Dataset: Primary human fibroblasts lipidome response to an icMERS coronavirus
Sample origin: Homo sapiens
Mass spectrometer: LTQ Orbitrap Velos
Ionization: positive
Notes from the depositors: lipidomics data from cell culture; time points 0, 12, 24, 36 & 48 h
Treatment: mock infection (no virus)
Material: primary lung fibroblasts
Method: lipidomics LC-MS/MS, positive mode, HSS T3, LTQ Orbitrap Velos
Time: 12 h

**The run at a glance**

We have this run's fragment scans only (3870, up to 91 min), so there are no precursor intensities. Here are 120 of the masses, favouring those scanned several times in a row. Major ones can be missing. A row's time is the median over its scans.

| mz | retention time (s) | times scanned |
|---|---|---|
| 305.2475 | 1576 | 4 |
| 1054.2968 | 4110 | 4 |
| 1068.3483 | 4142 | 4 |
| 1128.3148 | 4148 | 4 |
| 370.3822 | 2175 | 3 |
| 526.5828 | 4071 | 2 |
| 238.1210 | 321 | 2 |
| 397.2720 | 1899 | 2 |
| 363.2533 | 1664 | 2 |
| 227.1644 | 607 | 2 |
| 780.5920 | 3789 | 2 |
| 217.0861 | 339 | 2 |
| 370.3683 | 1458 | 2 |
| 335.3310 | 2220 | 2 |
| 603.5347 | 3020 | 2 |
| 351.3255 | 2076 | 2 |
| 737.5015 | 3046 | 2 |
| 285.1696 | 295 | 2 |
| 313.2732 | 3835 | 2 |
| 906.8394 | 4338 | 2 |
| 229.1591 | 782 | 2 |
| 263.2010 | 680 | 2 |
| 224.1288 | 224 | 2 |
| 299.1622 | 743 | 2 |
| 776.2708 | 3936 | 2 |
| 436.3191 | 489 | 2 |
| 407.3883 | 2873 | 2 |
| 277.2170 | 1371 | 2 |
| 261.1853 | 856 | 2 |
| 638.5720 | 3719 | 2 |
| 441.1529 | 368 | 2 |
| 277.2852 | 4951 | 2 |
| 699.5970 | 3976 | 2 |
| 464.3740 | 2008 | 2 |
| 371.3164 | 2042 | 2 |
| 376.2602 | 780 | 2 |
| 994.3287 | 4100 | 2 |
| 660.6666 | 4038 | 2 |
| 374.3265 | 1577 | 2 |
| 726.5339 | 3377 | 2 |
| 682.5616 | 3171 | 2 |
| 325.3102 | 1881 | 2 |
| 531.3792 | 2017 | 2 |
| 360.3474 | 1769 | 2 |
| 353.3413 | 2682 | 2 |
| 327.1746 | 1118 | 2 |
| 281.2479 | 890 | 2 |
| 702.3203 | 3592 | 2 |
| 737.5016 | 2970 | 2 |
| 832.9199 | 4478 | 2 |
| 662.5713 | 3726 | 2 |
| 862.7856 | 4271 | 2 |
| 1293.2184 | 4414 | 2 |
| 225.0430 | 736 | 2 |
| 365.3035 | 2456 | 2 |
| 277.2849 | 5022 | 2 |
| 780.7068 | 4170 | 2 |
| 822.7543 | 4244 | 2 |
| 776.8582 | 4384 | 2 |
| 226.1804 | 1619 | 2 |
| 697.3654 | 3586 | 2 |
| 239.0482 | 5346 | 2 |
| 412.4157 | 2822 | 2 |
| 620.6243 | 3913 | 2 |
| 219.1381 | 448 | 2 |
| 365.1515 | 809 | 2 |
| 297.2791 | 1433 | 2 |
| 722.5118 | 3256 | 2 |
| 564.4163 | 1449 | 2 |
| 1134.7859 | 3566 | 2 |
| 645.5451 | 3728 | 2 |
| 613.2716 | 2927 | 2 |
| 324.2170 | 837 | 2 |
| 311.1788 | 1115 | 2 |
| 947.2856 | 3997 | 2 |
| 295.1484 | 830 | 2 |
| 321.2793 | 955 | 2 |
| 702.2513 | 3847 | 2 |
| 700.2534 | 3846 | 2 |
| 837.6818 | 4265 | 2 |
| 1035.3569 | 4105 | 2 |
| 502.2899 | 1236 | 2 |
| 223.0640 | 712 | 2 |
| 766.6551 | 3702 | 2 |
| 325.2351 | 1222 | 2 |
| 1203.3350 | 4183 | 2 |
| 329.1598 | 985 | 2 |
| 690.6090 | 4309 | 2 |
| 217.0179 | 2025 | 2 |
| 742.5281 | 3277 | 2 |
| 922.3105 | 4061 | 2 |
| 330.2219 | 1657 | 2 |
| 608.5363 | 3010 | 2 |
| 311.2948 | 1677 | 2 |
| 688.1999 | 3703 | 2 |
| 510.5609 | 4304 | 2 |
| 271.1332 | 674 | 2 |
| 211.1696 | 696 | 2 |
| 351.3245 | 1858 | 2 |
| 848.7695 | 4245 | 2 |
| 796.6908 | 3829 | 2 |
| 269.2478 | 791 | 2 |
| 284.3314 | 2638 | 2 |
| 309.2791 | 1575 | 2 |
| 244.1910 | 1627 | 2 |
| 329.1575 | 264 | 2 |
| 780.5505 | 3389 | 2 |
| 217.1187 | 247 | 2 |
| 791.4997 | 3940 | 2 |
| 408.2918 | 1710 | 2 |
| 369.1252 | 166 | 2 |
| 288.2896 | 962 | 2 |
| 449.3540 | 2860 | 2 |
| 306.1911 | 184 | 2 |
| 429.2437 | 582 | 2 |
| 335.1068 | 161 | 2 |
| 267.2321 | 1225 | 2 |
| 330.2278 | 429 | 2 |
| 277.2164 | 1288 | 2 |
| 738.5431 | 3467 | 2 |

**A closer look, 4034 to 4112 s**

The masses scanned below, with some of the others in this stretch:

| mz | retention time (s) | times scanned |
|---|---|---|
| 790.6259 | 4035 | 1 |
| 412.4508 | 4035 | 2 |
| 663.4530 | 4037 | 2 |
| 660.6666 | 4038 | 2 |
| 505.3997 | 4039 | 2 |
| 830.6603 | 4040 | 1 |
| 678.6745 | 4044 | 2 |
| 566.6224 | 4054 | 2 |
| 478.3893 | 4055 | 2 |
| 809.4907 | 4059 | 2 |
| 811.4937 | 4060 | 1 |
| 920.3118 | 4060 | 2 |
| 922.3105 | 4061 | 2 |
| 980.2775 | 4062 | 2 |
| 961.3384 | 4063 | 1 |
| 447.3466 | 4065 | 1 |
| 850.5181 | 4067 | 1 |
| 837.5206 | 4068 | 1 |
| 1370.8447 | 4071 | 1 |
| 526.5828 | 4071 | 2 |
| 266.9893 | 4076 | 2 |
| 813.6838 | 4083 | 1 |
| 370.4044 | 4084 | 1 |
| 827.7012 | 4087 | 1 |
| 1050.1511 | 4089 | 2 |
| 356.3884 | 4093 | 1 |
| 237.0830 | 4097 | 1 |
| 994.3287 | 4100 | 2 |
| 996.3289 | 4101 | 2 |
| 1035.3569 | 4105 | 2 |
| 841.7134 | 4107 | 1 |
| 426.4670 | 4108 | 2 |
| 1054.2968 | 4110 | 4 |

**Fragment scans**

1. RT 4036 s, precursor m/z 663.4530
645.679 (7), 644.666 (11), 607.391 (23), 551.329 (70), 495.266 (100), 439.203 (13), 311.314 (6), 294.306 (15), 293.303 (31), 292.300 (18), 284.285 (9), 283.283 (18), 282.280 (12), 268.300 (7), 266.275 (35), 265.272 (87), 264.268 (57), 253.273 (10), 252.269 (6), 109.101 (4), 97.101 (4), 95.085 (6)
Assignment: Ion C42H64O4P+, likely [M+H]+ of C42H63O4P; structure open. Much of the strong signal is not assigned to this ion.

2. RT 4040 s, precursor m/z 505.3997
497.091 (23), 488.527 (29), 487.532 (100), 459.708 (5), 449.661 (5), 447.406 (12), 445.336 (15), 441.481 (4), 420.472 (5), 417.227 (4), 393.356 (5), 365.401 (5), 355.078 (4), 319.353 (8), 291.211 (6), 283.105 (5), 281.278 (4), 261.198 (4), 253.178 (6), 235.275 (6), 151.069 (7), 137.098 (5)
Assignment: Tentative composition C30H53N2O4+. This scan alone may not settle the call. Much of the strong signal is not assigned to this ion.

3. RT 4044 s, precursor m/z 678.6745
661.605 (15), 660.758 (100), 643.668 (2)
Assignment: Tentative composition C44H88NO3+. This scan alone may not settle the call. Much of the strong signal is not assigned to this ion.

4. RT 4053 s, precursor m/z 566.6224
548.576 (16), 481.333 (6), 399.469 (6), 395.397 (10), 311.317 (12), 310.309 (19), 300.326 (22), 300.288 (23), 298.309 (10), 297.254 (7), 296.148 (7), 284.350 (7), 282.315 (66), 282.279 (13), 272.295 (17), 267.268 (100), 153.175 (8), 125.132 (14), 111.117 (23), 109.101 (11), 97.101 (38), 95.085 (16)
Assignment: Tentative composition C38H80NO+. This scan alone may not settle the call.
Assigned peaks:
  95.085 C7H11+
  97.101 C7H13+
  109.101 C8H13+
  111.117 C8H15+
  125.132 C9H17+
  267.268 C18H35O+
  272.295 C17H38NO+
  282.315 C19H40N+
  298.309 C19H40NO+
  300.326 C19H42NO+

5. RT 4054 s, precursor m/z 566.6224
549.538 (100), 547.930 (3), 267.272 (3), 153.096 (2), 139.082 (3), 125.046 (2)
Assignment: Tentative composition C38H80NO+. This scan alone may not settle the call. Much of the strong signal is not assigned to this ion.

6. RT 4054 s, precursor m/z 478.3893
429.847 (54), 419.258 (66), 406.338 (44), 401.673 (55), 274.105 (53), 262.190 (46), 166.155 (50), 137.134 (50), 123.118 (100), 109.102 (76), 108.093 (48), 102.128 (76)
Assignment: Tentative composition C29H52NO4+.

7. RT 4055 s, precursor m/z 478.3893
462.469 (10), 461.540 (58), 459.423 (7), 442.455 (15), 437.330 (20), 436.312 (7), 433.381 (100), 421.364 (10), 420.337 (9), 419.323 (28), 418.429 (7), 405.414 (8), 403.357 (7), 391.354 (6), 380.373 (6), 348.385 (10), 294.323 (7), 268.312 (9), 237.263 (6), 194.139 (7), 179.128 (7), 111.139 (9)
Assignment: Tentative composition C29H52NO4+.

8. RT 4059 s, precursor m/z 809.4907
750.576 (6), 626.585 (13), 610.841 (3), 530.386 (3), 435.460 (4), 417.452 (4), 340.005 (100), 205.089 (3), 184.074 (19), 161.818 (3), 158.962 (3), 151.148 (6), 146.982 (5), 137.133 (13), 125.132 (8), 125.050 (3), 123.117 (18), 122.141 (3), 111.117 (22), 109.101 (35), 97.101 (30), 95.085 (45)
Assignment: Fragments with one fitting formula: 151.148 C11H19+, 137.133 C10H17+, 125.132 C9H17+, 123.117 C9H15+, 111.117 C8H15+, 109.101 C8H13+, 97.101 C7H13+, 95.085 C7H11+. Formula: undetermined. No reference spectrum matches.

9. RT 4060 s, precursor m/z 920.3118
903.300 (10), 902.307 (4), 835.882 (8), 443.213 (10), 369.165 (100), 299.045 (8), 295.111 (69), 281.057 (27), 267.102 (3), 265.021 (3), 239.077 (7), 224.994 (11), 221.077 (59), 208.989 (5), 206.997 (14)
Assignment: Reads as siloxane background ion. This scan alone may not settle the call.

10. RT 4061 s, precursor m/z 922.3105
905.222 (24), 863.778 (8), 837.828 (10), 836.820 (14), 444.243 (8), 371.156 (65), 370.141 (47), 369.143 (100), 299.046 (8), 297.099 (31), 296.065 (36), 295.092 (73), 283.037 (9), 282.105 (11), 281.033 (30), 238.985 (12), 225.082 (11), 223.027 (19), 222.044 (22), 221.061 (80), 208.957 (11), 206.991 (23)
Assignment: Reads as siloxane background ion. This scan alone may not settle the call.

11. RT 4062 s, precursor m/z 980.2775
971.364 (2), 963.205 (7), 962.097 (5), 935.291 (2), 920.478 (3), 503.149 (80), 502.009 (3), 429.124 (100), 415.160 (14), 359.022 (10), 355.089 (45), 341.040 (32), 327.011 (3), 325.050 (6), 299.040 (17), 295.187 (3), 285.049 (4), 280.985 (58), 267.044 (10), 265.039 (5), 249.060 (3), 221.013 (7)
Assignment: Reads as siloxane background ion. This scan alone may not settle the call.

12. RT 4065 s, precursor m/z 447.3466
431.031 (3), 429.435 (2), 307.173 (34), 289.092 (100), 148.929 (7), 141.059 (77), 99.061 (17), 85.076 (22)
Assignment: Tentative composition C28H47O4+. This scan alone may not settle the call. Much of the strong signal is not assigned to this ion.

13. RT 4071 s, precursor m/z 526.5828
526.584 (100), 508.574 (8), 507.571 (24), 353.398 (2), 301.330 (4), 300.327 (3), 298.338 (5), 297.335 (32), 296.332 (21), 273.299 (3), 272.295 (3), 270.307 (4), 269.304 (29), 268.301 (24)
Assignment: Reads as inorganic or metal-containing ion. This scan alone may not settle the call.

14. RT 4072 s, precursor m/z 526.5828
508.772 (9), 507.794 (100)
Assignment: Reads as inorganic or metal-containing ion. This scan alone may not settle the call.

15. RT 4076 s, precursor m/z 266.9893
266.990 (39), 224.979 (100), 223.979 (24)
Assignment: Reads as inorganic or metal-containing ion.

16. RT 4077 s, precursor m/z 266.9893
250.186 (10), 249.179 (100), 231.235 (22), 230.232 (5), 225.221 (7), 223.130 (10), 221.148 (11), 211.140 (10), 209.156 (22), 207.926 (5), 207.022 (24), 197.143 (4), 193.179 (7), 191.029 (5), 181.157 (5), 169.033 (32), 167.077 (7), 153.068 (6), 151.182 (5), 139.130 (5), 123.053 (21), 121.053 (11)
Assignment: Reads as inorganic or metal-containing ion. This scan alone may not settle the call.

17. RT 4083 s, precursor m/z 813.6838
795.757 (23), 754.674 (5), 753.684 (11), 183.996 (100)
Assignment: Tentative composition C47H94N2O6P+. This scan alone may not settle the call.

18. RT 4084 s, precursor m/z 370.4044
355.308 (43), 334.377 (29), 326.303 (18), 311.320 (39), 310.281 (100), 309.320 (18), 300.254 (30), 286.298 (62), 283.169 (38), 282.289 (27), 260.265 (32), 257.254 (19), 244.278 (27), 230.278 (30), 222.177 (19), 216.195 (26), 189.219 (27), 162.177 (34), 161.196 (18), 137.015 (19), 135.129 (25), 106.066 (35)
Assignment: Tentative composition C24H52NO+. This scan alone may not settle the call. Much of the strong signal is not assigned to this ion.

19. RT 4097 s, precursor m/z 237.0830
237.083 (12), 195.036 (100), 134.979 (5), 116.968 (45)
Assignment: Reads as inorganic or metal-containing ion.

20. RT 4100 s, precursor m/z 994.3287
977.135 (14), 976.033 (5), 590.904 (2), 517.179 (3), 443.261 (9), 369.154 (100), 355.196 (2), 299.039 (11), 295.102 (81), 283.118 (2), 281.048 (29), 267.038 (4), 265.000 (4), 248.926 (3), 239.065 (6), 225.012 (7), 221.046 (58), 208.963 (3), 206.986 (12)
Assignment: Reads as siloxane background ion. This scan alone may not settle the call.

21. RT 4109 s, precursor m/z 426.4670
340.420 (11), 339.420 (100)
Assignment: Tentative composition C28H60NO+. Much of the strong signal is not assigned to this ion.

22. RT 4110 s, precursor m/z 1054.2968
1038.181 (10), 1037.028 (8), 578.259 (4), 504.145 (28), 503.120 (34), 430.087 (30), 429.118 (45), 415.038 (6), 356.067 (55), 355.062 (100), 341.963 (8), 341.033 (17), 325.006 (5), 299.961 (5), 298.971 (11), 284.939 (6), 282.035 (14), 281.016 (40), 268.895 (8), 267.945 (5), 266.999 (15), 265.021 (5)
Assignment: Reads as siloxane background ion. This scan alone may not settle the call.

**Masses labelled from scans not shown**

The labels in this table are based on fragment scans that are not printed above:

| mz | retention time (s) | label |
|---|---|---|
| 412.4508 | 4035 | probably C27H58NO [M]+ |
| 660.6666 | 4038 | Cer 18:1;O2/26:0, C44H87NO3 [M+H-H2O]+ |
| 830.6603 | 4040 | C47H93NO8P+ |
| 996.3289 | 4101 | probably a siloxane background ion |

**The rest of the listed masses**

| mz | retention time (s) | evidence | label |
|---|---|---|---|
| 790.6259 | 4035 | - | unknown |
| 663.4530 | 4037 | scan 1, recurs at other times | probably C42H63O4P [M+H]+ (the spectrum may be mixed) (perhaps background, or a peak's tail) |
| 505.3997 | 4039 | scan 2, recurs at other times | tentatively C30H53N2O4+ (the spectrum may be mixed) (perhaps background, or a peak's tail) |
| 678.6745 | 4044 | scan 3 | tentatively C44H88NO3+ (the spectrum may be mixed) |
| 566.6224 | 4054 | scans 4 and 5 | tentatively C38H80NO+ |
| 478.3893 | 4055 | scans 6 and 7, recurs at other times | tentatively C29H52NO4+ (perhaps background, or a peak's tail) |
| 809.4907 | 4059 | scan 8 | unknown |
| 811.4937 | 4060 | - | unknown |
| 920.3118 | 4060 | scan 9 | probably a siloxane background ion |
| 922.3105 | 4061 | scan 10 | probably a siloxane background ion |
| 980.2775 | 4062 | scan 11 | probably a siloxane background ion |
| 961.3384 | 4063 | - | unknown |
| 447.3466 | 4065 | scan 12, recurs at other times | tentatively C28H47O4+ (the spectrum may be mixed) (perhaps background, or a peak's tail) |
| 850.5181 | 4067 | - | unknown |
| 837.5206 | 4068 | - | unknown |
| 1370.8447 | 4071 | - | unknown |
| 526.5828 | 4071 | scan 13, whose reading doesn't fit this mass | unknown |
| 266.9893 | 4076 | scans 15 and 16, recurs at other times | probably an inorganic or metal-containing ion (perhaps background, or a peak's tail) |
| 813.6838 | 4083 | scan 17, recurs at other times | tentatively C47H94N2O6P+ (perhaps background, or a peak's tail) |
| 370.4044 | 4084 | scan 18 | tentatively C24H52NO+ (the spectrum may be mixed) |
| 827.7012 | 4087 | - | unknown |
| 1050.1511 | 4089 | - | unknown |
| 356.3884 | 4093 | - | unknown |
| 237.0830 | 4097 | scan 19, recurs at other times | probably an inorganic or metal-containing ion (perhaps background, or a peak's tail) |
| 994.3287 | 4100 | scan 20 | probably a siloxane background ion |
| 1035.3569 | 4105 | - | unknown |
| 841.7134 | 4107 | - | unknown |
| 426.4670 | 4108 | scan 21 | tentatively C28H60NO+ (the spectrum may be mixed) |
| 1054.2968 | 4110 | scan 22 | probably a siloxane background ion |